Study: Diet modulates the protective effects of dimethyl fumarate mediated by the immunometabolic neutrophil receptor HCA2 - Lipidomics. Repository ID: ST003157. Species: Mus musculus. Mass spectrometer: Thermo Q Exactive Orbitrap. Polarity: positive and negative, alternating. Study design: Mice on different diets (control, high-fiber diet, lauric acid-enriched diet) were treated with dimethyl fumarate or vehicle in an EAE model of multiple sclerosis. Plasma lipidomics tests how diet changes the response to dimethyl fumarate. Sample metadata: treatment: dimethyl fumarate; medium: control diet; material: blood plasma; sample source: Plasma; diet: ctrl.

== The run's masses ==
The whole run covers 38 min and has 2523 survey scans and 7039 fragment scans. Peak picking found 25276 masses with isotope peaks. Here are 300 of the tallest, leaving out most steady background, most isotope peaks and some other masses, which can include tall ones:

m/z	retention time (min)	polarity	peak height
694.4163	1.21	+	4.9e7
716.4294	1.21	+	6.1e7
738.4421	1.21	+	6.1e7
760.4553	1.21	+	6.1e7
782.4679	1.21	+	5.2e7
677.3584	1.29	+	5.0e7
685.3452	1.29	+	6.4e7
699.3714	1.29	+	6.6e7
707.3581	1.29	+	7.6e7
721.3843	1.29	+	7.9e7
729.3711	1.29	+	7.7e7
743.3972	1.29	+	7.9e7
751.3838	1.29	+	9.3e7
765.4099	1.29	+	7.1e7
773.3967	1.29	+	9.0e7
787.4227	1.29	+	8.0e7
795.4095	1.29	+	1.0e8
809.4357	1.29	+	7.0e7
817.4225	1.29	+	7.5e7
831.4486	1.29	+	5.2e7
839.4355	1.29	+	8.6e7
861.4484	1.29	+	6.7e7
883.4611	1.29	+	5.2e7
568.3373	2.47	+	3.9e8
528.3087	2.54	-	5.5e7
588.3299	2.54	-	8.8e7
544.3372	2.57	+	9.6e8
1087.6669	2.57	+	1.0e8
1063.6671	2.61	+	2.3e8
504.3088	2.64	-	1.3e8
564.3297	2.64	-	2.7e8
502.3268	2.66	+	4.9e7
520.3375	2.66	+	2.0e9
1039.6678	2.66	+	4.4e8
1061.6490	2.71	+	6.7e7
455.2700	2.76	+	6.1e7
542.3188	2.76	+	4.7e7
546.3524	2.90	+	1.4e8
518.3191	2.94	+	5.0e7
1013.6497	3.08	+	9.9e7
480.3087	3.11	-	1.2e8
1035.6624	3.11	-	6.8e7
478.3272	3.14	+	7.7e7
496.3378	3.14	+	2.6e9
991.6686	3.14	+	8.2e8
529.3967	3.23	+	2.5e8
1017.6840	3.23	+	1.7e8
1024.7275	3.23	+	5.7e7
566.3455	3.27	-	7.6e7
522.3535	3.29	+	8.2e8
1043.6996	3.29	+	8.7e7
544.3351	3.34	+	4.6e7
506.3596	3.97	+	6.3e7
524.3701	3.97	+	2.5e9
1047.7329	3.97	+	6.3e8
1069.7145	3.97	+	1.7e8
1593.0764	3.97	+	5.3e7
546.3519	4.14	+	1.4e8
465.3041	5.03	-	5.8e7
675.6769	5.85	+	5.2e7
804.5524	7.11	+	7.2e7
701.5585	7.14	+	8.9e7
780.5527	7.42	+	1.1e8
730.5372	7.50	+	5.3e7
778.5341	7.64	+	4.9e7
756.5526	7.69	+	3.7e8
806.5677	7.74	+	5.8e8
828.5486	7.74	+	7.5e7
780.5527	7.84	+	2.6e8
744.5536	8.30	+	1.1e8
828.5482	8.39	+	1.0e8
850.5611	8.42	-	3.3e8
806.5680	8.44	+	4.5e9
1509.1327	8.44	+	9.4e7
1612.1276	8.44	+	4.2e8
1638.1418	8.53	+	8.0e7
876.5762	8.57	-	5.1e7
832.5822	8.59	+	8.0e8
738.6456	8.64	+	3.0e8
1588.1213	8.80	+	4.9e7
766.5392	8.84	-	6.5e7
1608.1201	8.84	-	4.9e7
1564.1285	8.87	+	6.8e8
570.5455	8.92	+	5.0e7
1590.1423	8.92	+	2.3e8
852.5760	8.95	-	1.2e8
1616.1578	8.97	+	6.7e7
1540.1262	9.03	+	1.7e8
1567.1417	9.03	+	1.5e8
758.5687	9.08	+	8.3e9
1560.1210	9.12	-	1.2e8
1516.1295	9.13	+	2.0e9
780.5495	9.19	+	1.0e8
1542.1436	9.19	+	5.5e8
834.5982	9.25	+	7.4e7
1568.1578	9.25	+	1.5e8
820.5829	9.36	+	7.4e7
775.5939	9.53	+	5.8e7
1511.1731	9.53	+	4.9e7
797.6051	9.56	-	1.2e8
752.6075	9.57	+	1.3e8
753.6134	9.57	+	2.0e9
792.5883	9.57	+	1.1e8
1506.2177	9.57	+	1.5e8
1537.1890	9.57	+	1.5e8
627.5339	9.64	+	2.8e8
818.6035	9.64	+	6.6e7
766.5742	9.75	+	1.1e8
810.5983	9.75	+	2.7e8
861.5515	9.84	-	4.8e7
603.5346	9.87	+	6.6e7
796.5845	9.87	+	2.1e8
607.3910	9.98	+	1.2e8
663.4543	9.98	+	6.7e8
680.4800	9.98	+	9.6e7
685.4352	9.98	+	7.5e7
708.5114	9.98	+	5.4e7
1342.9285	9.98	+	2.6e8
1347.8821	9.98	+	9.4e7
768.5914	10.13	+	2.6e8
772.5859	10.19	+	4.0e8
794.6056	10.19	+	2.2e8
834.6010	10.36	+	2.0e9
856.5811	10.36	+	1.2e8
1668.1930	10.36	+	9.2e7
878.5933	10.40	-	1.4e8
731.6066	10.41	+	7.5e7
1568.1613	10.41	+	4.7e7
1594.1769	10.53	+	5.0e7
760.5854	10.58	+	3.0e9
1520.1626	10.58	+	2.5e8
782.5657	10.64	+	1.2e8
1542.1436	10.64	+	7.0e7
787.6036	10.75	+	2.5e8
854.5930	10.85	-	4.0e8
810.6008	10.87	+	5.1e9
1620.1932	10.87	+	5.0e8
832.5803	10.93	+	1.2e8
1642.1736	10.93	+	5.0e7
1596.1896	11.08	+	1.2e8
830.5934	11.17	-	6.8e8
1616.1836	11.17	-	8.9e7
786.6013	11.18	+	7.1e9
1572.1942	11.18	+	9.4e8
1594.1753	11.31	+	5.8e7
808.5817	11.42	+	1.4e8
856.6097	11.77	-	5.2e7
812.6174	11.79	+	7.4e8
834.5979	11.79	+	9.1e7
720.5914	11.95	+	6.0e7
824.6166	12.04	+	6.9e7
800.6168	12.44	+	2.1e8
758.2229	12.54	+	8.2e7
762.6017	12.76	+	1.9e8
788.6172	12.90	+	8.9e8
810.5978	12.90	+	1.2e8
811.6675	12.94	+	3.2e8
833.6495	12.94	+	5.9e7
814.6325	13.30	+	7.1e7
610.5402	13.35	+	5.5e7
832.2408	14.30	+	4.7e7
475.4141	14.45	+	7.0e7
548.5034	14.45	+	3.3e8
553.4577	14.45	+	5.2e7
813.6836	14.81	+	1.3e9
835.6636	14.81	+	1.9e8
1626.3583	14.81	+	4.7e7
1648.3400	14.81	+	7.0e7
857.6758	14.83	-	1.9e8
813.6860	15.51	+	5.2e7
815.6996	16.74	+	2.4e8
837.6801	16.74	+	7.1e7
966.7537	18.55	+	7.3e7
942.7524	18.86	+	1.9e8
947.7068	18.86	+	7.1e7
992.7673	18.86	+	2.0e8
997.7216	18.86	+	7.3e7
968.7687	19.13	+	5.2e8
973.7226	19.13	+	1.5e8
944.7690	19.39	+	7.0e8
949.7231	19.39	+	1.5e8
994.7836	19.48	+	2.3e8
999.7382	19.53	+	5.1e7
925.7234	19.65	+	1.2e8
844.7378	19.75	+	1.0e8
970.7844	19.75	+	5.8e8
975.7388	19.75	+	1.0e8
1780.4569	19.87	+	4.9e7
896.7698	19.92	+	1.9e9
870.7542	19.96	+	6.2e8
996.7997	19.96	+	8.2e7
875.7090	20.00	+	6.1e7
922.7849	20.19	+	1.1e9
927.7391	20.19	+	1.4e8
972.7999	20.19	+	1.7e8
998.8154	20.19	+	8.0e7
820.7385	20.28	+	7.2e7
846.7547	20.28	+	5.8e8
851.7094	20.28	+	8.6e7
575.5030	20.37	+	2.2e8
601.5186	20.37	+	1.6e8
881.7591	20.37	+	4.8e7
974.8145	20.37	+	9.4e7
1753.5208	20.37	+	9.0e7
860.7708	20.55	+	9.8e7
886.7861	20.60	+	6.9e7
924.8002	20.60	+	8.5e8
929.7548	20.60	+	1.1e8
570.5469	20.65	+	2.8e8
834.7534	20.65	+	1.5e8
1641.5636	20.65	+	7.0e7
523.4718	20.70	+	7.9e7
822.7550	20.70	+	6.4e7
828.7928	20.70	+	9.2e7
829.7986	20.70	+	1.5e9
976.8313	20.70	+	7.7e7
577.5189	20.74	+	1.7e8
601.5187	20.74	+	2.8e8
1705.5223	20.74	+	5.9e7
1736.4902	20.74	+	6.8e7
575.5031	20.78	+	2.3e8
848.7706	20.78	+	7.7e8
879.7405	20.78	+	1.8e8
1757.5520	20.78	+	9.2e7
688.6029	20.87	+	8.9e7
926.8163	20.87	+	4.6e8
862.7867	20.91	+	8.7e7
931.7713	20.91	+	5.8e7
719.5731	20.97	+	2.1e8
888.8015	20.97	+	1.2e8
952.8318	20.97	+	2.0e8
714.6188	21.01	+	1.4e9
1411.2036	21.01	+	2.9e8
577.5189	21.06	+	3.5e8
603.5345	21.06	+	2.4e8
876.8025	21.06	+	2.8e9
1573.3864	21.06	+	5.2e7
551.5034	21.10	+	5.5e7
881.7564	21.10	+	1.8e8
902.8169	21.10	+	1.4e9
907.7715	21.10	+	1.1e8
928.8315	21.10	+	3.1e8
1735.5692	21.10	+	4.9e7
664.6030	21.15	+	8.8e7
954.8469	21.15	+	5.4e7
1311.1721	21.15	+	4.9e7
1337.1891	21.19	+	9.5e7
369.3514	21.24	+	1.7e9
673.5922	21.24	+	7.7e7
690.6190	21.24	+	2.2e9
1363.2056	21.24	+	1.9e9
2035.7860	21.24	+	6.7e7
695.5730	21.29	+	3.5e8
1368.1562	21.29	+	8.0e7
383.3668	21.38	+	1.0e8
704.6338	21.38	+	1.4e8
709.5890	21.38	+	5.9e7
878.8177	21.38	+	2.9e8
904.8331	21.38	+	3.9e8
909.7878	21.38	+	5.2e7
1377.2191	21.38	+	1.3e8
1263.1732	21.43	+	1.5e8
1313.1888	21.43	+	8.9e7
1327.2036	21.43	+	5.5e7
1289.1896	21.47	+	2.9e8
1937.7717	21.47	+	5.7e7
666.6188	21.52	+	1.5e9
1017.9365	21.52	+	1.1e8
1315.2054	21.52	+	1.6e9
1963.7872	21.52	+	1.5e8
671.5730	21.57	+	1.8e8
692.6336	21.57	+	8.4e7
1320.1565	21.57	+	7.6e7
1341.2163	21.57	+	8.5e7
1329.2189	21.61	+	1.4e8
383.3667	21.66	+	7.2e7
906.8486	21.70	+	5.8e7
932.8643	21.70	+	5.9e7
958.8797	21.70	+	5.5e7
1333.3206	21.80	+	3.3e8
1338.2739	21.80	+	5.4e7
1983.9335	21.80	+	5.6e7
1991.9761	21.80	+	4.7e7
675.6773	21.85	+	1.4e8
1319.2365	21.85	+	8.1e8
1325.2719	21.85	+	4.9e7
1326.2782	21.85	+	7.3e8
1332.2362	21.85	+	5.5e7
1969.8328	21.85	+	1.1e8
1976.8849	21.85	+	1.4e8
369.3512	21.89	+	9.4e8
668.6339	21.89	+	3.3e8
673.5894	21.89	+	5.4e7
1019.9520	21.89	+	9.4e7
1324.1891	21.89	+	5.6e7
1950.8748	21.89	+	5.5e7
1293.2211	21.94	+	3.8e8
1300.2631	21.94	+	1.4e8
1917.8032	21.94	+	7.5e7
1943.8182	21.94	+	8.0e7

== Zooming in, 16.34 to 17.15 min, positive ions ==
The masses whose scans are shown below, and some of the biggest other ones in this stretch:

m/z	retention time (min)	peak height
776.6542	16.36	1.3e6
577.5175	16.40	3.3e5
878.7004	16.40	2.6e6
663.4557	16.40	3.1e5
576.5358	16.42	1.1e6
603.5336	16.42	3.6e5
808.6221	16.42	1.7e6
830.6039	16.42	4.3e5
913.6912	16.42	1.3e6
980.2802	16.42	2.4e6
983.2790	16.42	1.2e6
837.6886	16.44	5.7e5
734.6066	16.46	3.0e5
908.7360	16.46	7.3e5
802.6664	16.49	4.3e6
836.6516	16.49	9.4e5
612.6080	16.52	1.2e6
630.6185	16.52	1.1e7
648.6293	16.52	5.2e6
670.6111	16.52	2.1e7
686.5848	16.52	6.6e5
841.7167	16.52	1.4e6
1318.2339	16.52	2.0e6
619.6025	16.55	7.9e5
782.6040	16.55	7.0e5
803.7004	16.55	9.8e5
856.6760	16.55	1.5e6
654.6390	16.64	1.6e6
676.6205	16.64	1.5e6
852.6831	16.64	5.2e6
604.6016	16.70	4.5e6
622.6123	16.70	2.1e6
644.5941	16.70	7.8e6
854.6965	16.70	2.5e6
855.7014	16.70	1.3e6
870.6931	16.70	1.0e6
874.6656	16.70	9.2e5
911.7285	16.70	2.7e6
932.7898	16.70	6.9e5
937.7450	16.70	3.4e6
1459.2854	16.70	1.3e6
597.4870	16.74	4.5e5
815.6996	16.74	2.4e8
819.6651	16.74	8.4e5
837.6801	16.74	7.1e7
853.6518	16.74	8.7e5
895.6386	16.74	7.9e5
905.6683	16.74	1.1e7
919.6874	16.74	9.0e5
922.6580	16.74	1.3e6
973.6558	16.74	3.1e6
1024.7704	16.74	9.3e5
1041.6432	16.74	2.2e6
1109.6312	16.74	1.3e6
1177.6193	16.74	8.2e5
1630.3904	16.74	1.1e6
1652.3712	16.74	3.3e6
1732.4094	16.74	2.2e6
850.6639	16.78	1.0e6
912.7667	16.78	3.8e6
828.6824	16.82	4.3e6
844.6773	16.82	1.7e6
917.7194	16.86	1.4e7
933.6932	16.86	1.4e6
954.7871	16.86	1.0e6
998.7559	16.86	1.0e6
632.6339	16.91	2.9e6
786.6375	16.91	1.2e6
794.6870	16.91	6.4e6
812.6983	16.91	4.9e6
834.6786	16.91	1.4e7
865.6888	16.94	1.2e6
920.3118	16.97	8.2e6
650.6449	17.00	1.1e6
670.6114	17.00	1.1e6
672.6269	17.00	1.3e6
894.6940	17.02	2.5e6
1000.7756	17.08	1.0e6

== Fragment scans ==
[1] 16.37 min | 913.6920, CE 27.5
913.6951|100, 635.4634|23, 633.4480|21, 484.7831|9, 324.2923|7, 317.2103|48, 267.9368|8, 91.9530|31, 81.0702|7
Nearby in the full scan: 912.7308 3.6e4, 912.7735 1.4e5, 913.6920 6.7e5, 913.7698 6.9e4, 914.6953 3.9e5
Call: Best ion formula, uncertain: C57H94NaO7+.
Annotated peaks:
- 913.6951 C57H94NaO7+ precursor
- 635.4634 C39H64NaO5+
- 633.4480 C39H62NaO5+
- 81.0702 C6H9+

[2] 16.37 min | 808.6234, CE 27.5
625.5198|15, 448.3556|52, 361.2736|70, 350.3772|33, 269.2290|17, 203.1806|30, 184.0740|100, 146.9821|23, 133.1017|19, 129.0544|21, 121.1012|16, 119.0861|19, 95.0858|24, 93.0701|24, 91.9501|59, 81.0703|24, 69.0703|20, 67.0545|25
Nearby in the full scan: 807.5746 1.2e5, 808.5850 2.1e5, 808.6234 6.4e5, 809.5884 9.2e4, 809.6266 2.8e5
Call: [M+H]+ of PE O-42:5, C47H86NO7P.
Annotated peaks:
- 448.3556 C24H51NO4P+
- 361.2736 C23H37O3+
- 350.3772 C24H48N+
- 269.2290 C20H29+
- 203.1806 C15H23+
- 184.0740 C5H15NO4P+
- 133.1017 C10H13+
- 129.0544 C6H9O3+
- 121.1012 C9H13+
- 119.0861 C9H11+
- 95.0858 C7H11+
- 93.0701 C7H9+
- 81.0703 C6H9+
- 69.0703 C5H9+
- 67.0545 C5H7+

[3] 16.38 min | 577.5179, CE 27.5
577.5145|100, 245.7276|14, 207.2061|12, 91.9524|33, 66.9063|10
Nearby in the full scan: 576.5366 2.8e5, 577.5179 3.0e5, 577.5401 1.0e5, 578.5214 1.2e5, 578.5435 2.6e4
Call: Likely inorganic or metal-containing ion.

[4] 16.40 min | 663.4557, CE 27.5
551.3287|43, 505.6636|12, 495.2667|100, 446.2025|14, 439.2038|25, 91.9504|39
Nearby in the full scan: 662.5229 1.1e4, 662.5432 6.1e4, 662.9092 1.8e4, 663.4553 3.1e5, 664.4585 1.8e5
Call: [M+H]+ of C42H63O4P, probably Tris(2,4-di-tert-butylphenyl)phosphate, CC(C)(C)c1ccc(OP(=O)(Oc2ccc(C(C)(C)C)cc2C(C)(C)C)Oc2ccc(C(C)(C)C)cc2C(C)(C)C)c(C(C)(C)C)c1.
Ranked candidates for C42H63O4P [M+H]+:
- Tris(2,4-di-tert-butylphenyl)phosphate, CC(C)(C)c1ccc(OP(=O)(Oc2ccc(C(C)(C)C)cc2C(C)(C)C)Oc2ccc(C(C)(C)C)cc2C(C)(C)C)c(C(C)(C)C)c1, p=0.76
- tris(3,5-ditert-butylphenyl) phosphate, CC(C)(C)c1cc(OP(=O)(Oc2cc(C(C)(C)C)cc(C(C)(C)C)c2)Oc2cc(C(C)(C)C)cc(C(C)(C)C)c2)cc(C(C)(C)C)c1, p=0.04
- none of these, p=0.20
Annotated peaks:
- 551.3287 C34H48O4P+
- 495.2667 C30H40O4P+
- 439.2038 C26H32O4P+

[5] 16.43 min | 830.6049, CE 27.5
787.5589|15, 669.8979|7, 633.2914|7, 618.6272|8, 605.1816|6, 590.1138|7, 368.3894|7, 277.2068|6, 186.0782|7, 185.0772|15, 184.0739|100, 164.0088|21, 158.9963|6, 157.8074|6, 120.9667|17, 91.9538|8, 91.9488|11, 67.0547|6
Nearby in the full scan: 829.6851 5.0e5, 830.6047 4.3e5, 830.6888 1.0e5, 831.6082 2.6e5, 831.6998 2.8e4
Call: Elutes with scan 2, and the two masses fit one molecule, C47H86NO7P, as [M+H]+ there and [M+Na]+ here. That would make the ion C47H86NNaO7P+.
Annotated peaks:
- 787.5589 C45H81NaO7P+ (C2H5N lost)
- 368.3894 C24H50NO+
- 164.0088 C2H8NNaO4P+
- 67.0547 C5H7+

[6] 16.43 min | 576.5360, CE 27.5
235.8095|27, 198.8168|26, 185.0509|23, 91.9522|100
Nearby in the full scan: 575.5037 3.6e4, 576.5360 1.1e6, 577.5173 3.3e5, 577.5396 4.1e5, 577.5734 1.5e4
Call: Likely inorganic or metal-containing ion.

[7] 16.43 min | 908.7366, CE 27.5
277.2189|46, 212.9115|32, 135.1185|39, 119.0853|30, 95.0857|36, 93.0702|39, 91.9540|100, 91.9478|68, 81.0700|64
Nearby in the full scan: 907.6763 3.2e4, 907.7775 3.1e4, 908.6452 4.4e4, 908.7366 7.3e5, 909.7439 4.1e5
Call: Best ion formula, uncertain: C57H98NO7+. This ion alone may not settle the call. Much of the strong signal is not assigned to this ion.

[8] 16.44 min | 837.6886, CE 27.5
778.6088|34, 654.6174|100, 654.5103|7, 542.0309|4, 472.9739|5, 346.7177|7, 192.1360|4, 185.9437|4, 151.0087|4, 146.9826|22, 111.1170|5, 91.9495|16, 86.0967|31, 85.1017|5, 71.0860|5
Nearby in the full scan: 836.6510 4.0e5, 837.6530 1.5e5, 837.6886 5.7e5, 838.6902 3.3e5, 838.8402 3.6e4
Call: Likely the lipid SM 42:1;O2 (C47H95N2O6P, [M+Na]+).
Annotated peaks:
- 778.6088 C44H86NNaO6P+ (C3H9N lost)
- 192.1360 C10H19NNaO+
- 146.9826 C2H5NaO4P+
- 111.1170 C8H15+
- 86.0967 C5H12N+
- 85.1017 C6H13+
- 71.0860 C5H11+

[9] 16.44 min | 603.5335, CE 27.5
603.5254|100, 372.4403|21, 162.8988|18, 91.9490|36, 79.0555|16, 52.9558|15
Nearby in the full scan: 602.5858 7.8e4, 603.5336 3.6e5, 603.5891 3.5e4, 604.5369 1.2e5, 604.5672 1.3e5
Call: Likely inorganic or metal-containing ion.

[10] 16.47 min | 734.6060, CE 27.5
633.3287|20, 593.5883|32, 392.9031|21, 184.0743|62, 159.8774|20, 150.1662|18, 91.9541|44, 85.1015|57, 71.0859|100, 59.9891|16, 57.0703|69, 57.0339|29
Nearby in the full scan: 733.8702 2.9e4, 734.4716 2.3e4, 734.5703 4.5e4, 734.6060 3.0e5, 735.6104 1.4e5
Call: Best ion formula, uncertain: C41H85NO7P+. Likely class: Glycerophospholipids.
Annotated peaks:
- 593.5883 C39H77O3+
- 184.0743 C5H15NO4P+
- 85.1015 C6H13+
- 71.0859 C5H11+
- 57.0703 C4H9+
- 57.0339 C3H5O+

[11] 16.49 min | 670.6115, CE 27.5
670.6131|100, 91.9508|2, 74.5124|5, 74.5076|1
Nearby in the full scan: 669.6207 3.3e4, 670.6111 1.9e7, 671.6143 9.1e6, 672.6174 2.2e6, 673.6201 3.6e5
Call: The ion is C42H81NNaO3+. This ion alone may not settle the call.

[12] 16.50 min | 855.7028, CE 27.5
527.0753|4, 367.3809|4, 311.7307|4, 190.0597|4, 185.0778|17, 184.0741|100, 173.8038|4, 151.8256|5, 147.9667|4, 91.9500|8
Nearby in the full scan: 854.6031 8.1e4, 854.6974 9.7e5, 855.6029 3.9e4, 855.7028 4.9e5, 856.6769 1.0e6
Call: Likely the lipid PC O-42:3 (C50H96NO7P, [M+H]+). The selected precursor is its M+1 isotope peak.

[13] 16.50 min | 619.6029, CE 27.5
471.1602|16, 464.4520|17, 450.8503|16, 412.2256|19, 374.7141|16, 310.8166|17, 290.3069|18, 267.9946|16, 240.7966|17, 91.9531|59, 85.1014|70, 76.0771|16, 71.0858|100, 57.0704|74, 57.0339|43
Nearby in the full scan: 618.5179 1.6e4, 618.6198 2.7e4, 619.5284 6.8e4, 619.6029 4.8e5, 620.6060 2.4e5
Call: By mass alone: 85.1014 C6H13+, 71.0858 C5H11+, 57.0704 C4H9+, 57.0339 C3H5O+. No confident formula. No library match.

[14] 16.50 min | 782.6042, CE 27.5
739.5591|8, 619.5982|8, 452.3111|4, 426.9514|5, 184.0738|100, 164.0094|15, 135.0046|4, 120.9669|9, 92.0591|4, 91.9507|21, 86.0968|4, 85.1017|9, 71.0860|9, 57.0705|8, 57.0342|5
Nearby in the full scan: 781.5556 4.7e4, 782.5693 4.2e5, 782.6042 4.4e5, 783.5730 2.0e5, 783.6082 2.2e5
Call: Best ion formula, uncertain: C43H86NNaO7P+. The spectrum may be mixed.
Annotated peaks:
- 739.5591 C41H81NaO7P+ (C2H5N lost)
- 164.0094 C2H8NNaO4P+
- 86.0968 C5H12N+
- 85.1017 C6H13+
- 71.0860 C5H11+
- 57.0705 C4H9+
- 57.0342 C3H5O+

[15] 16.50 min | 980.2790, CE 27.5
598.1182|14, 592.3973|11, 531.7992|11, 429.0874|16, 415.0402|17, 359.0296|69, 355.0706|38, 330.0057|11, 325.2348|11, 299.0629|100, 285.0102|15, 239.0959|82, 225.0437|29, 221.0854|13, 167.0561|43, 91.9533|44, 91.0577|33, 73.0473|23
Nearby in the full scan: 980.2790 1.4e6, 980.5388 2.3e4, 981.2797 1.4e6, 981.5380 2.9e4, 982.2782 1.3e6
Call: Likely siloxane background ion.

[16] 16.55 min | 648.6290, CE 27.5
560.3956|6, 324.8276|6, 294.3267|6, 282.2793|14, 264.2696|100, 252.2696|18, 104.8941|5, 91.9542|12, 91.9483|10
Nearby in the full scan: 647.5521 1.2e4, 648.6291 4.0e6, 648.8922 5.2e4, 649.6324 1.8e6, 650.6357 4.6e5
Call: Appears at about the same time as scan 11, and together they fit one molecule, C42H81NO3, as [M+Na]+ there and [M+H]+ here. Fragments are those of a ceramide. Mass fits Cer 18:1;O2/24:1, C42H81NO3, as [M+H]+.
Annotated peaks:
- 282.2793 C18H36NO+
- 264.2696 C18H34N+
- 252.2696 C17H34N+

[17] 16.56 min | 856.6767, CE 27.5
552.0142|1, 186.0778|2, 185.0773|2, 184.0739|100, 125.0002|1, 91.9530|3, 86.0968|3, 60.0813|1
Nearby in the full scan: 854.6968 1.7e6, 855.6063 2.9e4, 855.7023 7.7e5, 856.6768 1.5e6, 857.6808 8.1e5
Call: Best ion formula, uncertain: C49H95NO8P+.
Annotated peaks:
- 184.0739 C5H15NO4P+

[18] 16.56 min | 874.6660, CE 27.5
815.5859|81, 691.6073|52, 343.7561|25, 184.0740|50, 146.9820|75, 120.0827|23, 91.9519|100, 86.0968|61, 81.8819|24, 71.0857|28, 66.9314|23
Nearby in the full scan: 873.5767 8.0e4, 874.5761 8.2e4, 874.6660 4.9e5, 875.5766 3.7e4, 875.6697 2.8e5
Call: Best ion formula, uncertain: C50H94NNaO7P+. This scan alone may not settle the call.

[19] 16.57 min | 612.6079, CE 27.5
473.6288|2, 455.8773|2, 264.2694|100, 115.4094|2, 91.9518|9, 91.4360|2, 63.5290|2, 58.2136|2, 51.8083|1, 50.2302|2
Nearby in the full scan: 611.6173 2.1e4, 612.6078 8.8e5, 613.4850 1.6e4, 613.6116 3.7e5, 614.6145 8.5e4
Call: Best ion formula, uncertain: C42H78NO+.
Annotated peaks:
- 264.2694 C18H34N+

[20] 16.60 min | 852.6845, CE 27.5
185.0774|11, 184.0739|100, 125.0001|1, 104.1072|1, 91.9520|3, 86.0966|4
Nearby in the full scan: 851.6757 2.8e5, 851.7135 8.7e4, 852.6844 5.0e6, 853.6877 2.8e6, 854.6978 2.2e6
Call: [M+H]+ of PC O-42:4, C50H94NO7P (rule-based lipid annotation).
Annotated peaks:
- 184.0739 C5H15NO4P+
- 86.0966 C5H12N+

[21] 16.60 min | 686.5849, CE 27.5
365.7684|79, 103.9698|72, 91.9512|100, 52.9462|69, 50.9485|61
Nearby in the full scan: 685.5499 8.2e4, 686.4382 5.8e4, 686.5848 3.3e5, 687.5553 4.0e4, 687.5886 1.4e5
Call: Comes out with scan 16, and together they fit one molecule, C42H81NO3, as [M+H]+ there and [M+K]+ here. The ion is then C42H81KNO3+.

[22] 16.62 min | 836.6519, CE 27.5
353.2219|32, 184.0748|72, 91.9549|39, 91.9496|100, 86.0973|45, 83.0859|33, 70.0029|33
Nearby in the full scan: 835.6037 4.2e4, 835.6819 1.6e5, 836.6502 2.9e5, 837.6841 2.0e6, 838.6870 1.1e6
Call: Best ion formula, uncertain: C49H91NO7P+.

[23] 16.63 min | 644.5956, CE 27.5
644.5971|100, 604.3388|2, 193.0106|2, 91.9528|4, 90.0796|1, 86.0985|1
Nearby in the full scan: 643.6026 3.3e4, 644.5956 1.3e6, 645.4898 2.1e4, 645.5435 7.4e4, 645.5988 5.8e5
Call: Best ion formula, uncertain: C40H79NNaO3+. This ion alone may not settle the call.

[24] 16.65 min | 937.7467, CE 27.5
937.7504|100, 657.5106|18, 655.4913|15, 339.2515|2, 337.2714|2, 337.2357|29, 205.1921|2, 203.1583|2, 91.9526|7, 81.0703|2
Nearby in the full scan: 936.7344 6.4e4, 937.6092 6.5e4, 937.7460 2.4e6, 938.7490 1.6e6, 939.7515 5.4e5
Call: Best ion formula, uncertain: C57H102NaO8+.
Annotated peaks:
- 937.7504 C57H102NaO8+ precursor
- 339.2515 C18H36NaO4+
- 337.2714 C19H38NaO3+
- 337.2357 C18H34NaO4+
- 81.0703 C6H9+

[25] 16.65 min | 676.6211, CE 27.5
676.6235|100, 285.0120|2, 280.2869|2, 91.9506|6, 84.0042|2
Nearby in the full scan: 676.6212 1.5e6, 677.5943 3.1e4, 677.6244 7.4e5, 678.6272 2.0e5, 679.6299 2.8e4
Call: The ion is C41H83NNaO4+. This ion alone may not settle the call.

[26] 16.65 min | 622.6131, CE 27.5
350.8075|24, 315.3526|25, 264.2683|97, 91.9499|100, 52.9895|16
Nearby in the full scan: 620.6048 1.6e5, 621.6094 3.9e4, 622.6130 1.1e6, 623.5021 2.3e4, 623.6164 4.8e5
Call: Best ion formula, uncertain: C40H80NO3+. Much of the strong signal is not assigned to this ion.

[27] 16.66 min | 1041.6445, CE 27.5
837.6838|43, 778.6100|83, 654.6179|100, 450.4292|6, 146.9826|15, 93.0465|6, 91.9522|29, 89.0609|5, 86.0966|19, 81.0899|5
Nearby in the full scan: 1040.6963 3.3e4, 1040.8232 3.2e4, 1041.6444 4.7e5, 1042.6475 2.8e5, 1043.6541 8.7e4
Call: By mass alone: 89.0609 C4H9O2+, 86.0966 C5H12N+. Commonly read as 86.0966 (leucine or isoleucine immonium), though other structures fit. No confident formula. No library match.

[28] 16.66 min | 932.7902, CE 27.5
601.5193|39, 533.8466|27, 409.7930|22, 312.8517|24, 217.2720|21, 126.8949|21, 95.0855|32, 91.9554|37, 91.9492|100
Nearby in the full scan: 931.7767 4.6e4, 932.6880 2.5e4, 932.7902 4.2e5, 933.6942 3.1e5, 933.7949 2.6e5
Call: The ion is C57H106NO8+. This ion alone may not settle the call. Much of the strong signal is not assigned to this ion.

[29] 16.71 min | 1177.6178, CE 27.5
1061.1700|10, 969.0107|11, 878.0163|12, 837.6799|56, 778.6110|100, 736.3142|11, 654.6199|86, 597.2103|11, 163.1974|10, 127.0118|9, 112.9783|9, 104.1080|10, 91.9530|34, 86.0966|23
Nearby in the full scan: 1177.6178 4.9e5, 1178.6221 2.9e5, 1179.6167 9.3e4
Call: By mass alone: 104.1080 C5H14NO+, 86.0966 C5H12N+. Commonly read as 86.0966 (leucine or isoleucine immonium), though other structures fit. No confident formula. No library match.

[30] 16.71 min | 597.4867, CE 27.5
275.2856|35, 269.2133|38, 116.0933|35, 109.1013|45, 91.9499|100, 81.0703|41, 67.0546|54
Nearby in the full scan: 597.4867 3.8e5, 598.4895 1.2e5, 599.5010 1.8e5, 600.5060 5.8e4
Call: Best ion formula, uncertain: C39H65O4+.
Annotated peaks:
- 269.2133 C16H29O3+
- 109.1013 C8H13+
- 81.0703 C6H9+
- 67.0546 C5H7+

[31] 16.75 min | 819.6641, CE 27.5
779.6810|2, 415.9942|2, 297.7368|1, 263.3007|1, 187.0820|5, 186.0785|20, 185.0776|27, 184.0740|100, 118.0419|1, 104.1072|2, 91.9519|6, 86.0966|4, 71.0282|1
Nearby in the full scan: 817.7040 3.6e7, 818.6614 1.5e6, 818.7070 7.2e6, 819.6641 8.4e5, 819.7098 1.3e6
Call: [M+H]+ of PC 38:0, C46H92NO8P. The selected precursor is its M+1 isotope peak. The spectrum may be mixed.

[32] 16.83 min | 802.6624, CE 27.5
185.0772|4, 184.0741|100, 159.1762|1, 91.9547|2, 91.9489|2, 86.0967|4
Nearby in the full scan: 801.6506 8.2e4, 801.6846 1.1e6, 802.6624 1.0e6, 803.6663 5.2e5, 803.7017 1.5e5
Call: Likely the lipid PC O-38:1 (C46H92NO7P, [M+H]+).
Annotated peaks:
- 184.0741 C5H15NO4P+
- 86.0967 C5H12N+

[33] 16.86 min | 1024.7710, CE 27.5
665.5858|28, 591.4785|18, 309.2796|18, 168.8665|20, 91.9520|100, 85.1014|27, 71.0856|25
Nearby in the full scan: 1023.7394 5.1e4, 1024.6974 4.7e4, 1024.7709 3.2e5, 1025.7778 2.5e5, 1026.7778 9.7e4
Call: By mass alone: 85.1014 C6H13+, 71.0856 C5H11+. No confident formula. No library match.

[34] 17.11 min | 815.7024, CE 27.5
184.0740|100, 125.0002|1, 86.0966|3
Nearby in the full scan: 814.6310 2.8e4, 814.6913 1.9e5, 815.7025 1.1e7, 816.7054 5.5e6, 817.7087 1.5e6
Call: Ion C47H96N2O6P+, likely [M+H]+ of C47H95N2O6P; structure open.
Annotated peaks:
- 184.0740 C5H15NO4P+

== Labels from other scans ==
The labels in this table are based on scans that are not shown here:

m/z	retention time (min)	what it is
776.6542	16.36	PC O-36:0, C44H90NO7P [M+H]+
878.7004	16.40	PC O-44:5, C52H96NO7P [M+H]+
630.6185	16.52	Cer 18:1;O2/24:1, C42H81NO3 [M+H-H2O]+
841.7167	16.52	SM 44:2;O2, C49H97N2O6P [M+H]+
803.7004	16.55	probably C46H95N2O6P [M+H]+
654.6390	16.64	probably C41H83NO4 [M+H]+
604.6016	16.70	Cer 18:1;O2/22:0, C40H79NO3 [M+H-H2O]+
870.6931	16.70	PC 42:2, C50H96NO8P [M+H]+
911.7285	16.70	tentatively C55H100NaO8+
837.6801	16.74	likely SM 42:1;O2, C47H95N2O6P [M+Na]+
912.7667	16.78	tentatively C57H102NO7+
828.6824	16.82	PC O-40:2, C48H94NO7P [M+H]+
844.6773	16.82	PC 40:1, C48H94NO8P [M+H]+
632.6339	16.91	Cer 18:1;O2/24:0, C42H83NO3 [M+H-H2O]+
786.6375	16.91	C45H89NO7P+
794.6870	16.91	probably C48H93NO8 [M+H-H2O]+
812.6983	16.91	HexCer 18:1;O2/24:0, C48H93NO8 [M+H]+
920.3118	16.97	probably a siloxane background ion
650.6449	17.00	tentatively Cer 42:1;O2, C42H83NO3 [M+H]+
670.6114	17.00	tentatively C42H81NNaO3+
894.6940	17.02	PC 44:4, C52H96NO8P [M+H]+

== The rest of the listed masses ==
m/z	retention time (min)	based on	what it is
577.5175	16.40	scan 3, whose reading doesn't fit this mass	unknown
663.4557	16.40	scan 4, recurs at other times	likely Tris(2,4-di-tert-butylphenyl)phosphate, C42H63O4P [M+H]+, usually a lab contaminant (perhaps background, or a peak's tail)
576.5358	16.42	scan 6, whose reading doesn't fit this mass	unknown
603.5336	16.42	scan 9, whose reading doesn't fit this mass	unknown
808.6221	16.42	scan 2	PE O-42:5, C47H86NO7P [M+H]+
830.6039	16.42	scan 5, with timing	probably [M+Na]+ of the molecule that gives 808.6221 (PE O-42:5)
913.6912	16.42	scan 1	tentatively C57H94NaO7+
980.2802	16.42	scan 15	probably a siloxane background ion
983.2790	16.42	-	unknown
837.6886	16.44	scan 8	likely SM 42:1;O2, C47H95N2O6P [M+Na]+
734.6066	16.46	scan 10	tentatively C41H85NO7P+
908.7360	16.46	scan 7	tentatively C57H98NO7+ (the spectrum may be mixed)
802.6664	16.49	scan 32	likely PC O-38:1, C46H92NO7P [M+H]+
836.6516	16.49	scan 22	tentatively C49H91NO7P+
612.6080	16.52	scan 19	tentatively C42H78NO+
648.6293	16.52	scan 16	Cer 18:1;O2/24:1, C42H81NO3 [M+H]+
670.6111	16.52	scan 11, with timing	probably [M+Na]+ of the molecule that gives 648.6293 (Cer 18:1;O2/24:1)
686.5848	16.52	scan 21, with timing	probably [M+K]+ of the molecule that gives 648.6293 (Cer 18:1;O2/24:1)
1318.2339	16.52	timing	probably [2M+Na]+ of the molecule that gives 648.6293 (Cer 18:1;O2/24:1)
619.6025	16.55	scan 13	unknown
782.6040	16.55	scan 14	tentatively C43H86NNaO7P+ (the spectrum may be mixed)
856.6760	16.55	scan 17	tentatively C49H95NO8P+
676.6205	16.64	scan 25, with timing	probably [M+Na]+ of the molecule that gives 654.6390 (C41H83NO4)
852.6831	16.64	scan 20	PC O-42:4, C50H94NO7P [M+H]+
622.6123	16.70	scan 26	tentatively C40H80NO3+ (the spectrum may be mixed)
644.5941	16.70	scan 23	tentatively C40H79NNaO3+
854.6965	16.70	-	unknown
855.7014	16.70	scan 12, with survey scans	probably an isotope peak of 854.6965
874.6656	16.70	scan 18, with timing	probably [M+Na]+ of the molecule that gives 852.6831 (PC O-42:4)
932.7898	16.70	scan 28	probably C57H106NO8+ (the spectrum may be mixed)
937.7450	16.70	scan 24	tentatively C57H102NaO8+
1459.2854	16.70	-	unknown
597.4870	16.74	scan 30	tentatively C39H65O4+
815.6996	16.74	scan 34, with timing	probably [M+H]+ of the molecule that gives 837.6801 (likely SM 42:1;O2)
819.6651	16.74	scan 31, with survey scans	probably an isotope peak of 818.6624
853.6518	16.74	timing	probably [M+K]+ of the molecule that gives 837.6801 (likely SM 42:1;O2)
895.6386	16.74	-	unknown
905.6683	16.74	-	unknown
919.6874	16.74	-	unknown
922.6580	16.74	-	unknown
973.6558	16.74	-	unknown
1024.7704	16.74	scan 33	unknown
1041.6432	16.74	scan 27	unknown
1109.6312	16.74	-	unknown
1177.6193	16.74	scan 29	unknown
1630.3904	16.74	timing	probably [2M+H]+ of the molecule that gives 837.6801 (likely SM 42:1;O2)
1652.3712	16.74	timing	probably [2M+Na]+ of the molecule that gives 837.6801 (likely SM 42:1;O2)
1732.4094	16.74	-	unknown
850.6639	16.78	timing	probably [M+Na]+ of the molecule that gives 828.6824 (PC O-40:2)
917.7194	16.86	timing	probably [M+Na]+ of the molecule that gives 912.7667 (tentatively C57H98O7)
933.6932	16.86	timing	probably [M+K]+ of the molecule that gives 912.7667 (tentatively C57H98O7)
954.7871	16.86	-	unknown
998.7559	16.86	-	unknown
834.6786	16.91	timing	probably [M+Na]+ of the molecule that gives 812.6983 (HexCer 18:1;O2/24:0)
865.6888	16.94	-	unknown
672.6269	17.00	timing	probably [M+Na]+ of the molecule that gives 650.6449 (tentatively Cer 42:1;O2)
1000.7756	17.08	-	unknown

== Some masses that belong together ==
- At 16.42 min, 2 masses probably come from one molecule, PE O-42:5 (C47H86NO7P): 808.6221 [M+H]+ and 830.6039 [M+Na]+.
- At 16.52 min, 4 masses probably come from one molecule, Cer 18:1;O2/24:1 (C42H81NO3): 648.6293 [M+H]+, 670.6111 [M+Na]+, 686.5848 [M+K]+ and 1318.2339 [2M+Na]+.
- At 16.64 min, 2 masses probably come from one molecule, PC O-42:4 (C50H94NO7P): 852.6831 [M+H]+ and 874.6656 [M+Na]+.
- At 16.64 min, 2 masses probably come from one molecule, C41H83NO4: 654.6390 [M+H]+ and 676.6205 [M+Na]+.
- At 16.74 min, 5 masses probably come from one molecule, likely SM 42:1;O2 (C47H95N2O6P): 837.6801 [M+Na]+, 815.6996 [M+H]+, 853.6518 [M+K]+, 1630.3904 [2M+H]+ and 1652.3712 [2M+Na]+.
- At 16.78 min, 3 masses probably come from one molecule, C57H98O7: 912.7667 [M+NH4]+, 917.7194 [M+Na]+ and 933.6932 [M+K]+.
- At 16.82 min, 2 masses probably come from one molecule, PC O-40:2 (C48H94NO7P): 828.6824 [M+H]+ and 850.6639 [M+Na]+.
- At 16.91 min, 2 masses probably come from one molecule, HexCer 18:1;O2/24:0 (C48H93NO8): 812.6983 [M+H]+ and 834.6786 [M+Na]+.
- At 17.00 min, 2 masses probably come from one molecule, tentatively Cer 42:1;O2 (C42H83NO3): 650.6449 [M+H]+ and 672.6269 [M+Na]+.